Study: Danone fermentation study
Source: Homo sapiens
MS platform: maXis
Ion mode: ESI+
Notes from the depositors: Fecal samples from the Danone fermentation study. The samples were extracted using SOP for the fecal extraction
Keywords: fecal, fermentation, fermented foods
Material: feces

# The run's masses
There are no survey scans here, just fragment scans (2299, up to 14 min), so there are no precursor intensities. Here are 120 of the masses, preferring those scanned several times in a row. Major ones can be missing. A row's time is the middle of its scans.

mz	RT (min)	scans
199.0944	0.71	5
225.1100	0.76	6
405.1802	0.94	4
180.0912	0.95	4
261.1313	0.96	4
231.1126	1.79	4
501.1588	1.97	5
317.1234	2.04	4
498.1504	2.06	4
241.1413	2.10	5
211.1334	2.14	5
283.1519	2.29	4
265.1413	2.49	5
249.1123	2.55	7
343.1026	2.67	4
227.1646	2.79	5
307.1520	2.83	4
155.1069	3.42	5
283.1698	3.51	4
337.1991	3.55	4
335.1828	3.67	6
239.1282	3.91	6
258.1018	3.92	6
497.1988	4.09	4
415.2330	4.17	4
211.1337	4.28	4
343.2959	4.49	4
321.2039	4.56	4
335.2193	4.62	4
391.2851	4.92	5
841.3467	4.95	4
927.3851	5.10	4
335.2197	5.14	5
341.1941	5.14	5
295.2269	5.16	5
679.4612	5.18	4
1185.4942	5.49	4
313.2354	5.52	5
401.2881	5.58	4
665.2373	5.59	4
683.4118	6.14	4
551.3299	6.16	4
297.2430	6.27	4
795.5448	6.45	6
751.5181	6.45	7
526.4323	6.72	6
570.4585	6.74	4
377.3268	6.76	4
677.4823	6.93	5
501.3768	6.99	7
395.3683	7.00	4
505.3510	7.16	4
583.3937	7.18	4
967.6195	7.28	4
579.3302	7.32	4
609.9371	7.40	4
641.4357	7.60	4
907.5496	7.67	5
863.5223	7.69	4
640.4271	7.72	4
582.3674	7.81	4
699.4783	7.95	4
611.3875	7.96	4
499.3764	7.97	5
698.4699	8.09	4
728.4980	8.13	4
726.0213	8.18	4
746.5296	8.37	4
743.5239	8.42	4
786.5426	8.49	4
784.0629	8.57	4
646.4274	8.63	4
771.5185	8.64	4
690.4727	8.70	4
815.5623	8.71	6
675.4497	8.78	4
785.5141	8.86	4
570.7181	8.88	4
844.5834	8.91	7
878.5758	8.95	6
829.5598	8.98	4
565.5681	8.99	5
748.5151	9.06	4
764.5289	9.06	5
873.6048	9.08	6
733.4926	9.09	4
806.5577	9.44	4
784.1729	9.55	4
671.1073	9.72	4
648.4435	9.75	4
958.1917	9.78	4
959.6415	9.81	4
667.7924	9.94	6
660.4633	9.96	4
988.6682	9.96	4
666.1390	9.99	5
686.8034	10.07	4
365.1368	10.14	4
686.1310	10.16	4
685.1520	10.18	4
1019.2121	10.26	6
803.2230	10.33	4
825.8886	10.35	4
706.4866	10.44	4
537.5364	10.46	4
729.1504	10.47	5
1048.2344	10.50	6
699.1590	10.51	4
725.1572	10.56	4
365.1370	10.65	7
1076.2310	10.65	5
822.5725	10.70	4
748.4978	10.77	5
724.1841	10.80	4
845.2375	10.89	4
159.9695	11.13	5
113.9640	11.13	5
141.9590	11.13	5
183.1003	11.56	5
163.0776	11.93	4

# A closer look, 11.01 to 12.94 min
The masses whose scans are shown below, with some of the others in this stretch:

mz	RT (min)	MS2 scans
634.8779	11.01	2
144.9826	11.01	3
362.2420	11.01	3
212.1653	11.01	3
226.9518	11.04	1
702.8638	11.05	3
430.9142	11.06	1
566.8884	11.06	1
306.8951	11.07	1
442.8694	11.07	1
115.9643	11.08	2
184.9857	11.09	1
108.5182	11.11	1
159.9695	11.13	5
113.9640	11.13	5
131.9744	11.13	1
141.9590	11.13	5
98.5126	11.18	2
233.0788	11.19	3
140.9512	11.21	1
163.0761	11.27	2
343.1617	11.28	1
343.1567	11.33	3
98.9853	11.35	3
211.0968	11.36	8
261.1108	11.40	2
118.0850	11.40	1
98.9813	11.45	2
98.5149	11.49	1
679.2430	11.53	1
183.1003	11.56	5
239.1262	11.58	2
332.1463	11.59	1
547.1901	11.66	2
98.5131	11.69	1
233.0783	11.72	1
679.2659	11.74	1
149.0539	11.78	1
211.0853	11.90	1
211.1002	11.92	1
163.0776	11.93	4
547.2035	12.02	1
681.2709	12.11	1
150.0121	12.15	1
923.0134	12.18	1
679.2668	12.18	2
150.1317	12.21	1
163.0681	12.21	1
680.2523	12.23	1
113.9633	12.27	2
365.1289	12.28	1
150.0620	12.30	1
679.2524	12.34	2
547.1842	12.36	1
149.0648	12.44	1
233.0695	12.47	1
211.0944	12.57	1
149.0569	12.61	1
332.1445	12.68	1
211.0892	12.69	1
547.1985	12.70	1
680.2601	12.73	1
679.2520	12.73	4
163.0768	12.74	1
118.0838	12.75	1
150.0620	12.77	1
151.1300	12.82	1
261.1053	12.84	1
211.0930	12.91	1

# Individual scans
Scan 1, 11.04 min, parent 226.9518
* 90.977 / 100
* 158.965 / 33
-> Reads as salt cluster ion.

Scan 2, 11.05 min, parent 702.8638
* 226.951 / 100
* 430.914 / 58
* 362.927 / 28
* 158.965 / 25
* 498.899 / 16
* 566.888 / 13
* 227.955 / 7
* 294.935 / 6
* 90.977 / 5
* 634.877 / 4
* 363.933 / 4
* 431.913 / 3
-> Reads as salt cluster ion.

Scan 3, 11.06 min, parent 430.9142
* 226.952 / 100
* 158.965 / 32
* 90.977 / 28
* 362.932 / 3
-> Reads as salt cluster ion.

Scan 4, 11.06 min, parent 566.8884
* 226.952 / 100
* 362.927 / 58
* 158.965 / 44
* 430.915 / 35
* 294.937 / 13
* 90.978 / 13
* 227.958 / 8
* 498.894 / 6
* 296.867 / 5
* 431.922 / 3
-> Reads as salt cluster ion.

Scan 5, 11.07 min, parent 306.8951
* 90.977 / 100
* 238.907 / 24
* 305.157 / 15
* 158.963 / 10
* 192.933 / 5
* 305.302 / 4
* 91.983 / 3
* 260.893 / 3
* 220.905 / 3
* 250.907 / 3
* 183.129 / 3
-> Reads as inorganic or metal-containing ion.

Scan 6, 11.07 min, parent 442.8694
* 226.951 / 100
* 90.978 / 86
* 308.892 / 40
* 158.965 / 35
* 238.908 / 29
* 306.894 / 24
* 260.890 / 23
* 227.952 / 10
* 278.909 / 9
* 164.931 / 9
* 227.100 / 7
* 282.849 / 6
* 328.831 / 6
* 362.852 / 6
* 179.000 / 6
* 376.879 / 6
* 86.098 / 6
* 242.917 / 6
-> Reads as inorganic or metal-containing ion.

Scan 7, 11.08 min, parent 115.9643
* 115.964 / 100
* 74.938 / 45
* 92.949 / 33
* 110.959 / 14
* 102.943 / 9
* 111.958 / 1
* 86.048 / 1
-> Reads as inorganic or metal-containing ion.

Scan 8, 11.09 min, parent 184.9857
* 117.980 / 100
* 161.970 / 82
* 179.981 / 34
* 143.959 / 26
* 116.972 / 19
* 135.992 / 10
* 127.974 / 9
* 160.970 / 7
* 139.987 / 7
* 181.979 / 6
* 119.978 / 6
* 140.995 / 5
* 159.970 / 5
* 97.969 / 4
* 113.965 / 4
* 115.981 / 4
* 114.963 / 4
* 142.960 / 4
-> Reads as inorganic or metal-containing ion.

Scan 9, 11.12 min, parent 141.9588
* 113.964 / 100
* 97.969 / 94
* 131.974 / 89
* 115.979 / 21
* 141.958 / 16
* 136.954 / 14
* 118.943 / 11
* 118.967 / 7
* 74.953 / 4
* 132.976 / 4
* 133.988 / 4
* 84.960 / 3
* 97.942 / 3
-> Reads as inorganic or metal-containing ion.

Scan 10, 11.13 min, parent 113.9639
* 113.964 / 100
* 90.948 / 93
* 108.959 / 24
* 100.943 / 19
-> Reads as inorganic or metal-containing ion.

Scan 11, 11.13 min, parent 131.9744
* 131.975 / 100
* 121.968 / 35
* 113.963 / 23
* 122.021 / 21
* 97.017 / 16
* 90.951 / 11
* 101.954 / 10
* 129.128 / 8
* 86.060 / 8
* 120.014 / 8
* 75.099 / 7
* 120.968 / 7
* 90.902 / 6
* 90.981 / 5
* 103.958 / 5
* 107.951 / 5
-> Probably not a sample metabolite as such: iron adduct ion, FeC2H6NO2+. This scan alone may not settle the call.

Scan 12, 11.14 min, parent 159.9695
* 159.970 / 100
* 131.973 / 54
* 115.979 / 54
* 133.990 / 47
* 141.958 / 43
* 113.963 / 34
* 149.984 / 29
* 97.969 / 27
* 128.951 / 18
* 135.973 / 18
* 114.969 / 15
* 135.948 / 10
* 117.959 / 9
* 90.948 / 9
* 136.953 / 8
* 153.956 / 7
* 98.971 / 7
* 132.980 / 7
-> Reads as inorganic or metal-containing ion.

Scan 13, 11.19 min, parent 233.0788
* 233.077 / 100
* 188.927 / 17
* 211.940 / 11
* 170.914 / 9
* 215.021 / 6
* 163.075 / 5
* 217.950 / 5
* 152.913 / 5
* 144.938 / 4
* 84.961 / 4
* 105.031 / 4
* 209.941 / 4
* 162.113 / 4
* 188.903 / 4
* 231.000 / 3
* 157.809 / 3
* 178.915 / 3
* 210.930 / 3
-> Ion formula probably C11H14NaO4+. Another ion of the same compound would help confirm this.

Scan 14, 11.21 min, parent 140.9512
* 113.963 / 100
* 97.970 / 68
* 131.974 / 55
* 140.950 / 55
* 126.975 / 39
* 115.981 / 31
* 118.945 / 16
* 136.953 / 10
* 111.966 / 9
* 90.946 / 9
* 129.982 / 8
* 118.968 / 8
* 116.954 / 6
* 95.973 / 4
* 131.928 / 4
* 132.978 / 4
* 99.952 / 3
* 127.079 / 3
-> Reads as inorganic or metal-containing ion.

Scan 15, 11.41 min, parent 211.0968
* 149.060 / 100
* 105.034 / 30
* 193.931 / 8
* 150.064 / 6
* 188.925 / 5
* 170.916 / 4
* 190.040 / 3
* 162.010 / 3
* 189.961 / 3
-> Likely 2-(2-Hydroxyethoxy)ethyl benzoate, O=C(OCCOCCO)c1ccccc1 (C11H14O4, [M+H]+). Class: Benzene and substituted derivatives. This scan alone may not settle the call.
Assigned peaks: m/z 105.034 C7H5O+ benzoyl | m/z 149.060 C9H9O2+ (loss of C2H6O2)
Chance of each structure for C11H14O4 [M+H]+: 2-(2-Hydroxyethoxy)ethyl benzoate, O=C(OCCOCCO)c1ccccc1: 73% | other: 27%

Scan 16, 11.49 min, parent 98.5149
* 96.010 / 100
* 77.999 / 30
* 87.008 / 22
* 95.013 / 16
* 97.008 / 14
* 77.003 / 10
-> No annotation.

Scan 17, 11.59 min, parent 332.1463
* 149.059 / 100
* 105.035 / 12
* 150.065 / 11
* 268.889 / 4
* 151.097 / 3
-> Tentative formulas, best first: C14H26N3O2S2+, score 0.32.

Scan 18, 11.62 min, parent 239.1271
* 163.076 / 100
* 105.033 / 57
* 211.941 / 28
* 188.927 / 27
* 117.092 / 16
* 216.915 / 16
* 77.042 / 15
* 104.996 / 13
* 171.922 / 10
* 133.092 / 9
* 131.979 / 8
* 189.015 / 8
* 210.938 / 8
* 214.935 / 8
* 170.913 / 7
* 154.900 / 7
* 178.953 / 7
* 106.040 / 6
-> Ion C13H19O4+, likely [M+H]+ of C13H18O4; structure open.

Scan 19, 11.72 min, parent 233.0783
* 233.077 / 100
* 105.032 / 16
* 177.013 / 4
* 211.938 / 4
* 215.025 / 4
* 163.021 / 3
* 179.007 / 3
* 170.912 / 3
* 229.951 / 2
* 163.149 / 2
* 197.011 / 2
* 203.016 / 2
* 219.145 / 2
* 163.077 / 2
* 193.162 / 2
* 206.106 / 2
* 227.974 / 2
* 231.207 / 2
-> Composition C11H14NaO4+; not identified further. Another ion of the same compound would help confirm this.

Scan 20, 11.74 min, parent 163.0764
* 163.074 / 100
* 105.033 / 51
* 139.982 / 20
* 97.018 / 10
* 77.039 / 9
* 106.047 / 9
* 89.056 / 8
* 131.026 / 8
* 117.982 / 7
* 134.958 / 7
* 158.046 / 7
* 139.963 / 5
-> Ion formula probably C10H11O2+. This scan alone may not settle the call.

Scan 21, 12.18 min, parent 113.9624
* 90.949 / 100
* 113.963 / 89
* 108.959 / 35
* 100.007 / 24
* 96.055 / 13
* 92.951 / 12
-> Reads as inorganic or metal-containing ion.

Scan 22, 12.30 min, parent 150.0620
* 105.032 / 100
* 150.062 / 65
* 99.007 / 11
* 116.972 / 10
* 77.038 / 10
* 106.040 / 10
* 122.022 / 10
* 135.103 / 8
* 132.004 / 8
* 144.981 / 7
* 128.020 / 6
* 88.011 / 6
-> No confident match or formula.

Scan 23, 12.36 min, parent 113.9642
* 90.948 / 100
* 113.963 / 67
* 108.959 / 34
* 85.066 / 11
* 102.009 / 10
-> Probably not a sample metabolite as such: iron adduct ion, FeC2H4NO+. This scan alone may not settle the call.

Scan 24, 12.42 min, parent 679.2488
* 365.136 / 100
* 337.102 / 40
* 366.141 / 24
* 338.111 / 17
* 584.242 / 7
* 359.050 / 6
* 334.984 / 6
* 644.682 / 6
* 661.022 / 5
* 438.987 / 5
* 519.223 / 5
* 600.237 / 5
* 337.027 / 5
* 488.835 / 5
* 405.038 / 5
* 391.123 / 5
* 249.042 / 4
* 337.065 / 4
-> Ion C35H35N8O5S+, likely [M+H]+ of C35H34N8O5S; structure open. This scan alone may not settle the call.
Chance of each structure for C35H34N8O5S [M+H]+: [C-]#[N+]C(=Cc1cc2c(s1)-c1ccc(N(C)CCOC(=O)NCc3ccc(COc4nc(N)nc5nc[nH]c45)cc3)cc1C2(C)C)C(=O)OC: 21% | COC(=O)C(C#N)=Cc1cc2c(s1)-c1ccc(N(C)CCOC(=O)NCc3ccc(COc4nc(N)nc5nc[nH]c45)cc3)cc1C2(C)C: 9% | other: 70%

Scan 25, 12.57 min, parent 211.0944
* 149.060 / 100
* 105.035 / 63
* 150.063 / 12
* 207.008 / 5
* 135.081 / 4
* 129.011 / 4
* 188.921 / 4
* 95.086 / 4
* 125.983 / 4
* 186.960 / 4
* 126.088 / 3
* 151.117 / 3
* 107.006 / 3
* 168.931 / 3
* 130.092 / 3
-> Ion formula probably C9H16NaO4+. This scan alone may not settle the call.

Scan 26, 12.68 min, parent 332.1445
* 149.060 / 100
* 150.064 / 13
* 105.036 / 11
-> Tentative formulas, best first: C13H22N3O7+, score 0.08.

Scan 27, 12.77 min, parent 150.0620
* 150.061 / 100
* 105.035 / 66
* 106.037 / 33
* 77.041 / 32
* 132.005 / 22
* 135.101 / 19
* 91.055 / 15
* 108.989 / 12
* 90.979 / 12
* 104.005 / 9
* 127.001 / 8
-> Not annotated.

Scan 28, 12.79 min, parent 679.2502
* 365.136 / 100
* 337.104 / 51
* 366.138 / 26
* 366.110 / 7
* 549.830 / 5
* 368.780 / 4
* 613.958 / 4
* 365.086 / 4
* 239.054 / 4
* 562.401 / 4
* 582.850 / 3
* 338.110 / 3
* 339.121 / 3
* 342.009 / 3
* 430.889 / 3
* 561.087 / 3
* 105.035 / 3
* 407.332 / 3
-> Tentative formulas, best first: C33H44O13P+, score 0.16.

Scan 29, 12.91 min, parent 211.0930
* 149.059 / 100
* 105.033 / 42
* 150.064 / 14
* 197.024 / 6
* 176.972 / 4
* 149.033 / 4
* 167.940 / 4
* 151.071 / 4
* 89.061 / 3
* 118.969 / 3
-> Ion formula probably C9H16NaO4+. This spectrum alone may not be enough to confirm it.

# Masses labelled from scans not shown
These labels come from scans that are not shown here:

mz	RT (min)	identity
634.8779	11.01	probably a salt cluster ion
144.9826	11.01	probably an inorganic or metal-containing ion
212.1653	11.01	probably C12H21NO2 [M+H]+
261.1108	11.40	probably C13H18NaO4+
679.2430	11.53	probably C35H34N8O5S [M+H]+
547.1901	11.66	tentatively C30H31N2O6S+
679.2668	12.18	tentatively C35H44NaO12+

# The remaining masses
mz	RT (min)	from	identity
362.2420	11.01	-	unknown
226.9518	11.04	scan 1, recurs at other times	probably a salt cluster ion (perhaps background, or a peak's tail)
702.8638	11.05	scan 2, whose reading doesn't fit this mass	unknown
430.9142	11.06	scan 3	probably a salt cluster ion
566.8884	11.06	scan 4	probably a salt cluster ion
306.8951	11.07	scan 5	probably an inorganic or metal-containing ion
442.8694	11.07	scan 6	probably an inorganic or metal-containing ion
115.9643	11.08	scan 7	probably an inorganic or metal-containing ion
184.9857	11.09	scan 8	probably an inorganic or metal-containing ion
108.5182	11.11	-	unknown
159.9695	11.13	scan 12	probably an inorganic or metal-containing ion
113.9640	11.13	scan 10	probably an inorganic or metal-containing ion
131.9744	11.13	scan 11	probably an iron adduct ion
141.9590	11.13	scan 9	probably an inorganic or metal-containing ion
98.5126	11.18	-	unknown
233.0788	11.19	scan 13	tentatively C11H14NaO4+
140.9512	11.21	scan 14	probably an inorganic or metal-containing ion
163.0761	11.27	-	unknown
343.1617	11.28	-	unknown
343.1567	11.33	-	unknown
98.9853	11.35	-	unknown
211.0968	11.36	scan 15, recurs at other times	likely 2-(2-Hydroxyethoxy)ethyl benzoate, C11H14O4 [M+H]+, usually a lab contaminant (perhaps background, or a peak's tail)
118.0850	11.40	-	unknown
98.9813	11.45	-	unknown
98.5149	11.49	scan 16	unknown
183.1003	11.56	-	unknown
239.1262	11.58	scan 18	probably C13H18O4 [M+H]+
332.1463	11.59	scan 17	unknown
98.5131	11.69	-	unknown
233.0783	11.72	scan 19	probably C11H14NaO4+
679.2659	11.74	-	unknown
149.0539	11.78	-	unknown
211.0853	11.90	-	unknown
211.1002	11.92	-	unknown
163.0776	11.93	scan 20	tentatively C10H11O2+
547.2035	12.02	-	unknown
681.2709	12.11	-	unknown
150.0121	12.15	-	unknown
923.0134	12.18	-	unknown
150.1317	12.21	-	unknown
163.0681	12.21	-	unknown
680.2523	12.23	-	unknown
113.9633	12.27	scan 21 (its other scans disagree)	probably an inorganic or metal-containing ion
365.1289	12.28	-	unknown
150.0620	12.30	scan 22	unknown
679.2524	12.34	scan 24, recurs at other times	probably C35H34N8O5S [M+H]+ (perhaps background, or a peak's tail)
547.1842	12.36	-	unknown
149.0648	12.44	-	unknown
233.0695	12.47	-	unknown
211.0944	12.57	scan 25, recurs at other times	tentatively C9H16NaO4+ (perhaps background, or a peak's tail)
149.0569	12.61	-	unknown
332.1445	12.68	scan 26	unknown
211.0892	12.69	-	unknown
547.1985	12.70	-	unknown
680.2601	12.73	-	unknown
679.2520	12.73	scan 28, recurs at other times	unknown (perhaps background, or a peak's tail)
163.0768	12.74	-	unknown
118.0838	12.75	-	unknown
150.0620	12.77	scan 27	unknown
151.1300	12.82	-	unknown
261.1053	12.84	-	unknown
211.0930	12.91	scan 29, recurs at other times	tentatively C9H16NaO4+ (perhaps background, or a peak's tail)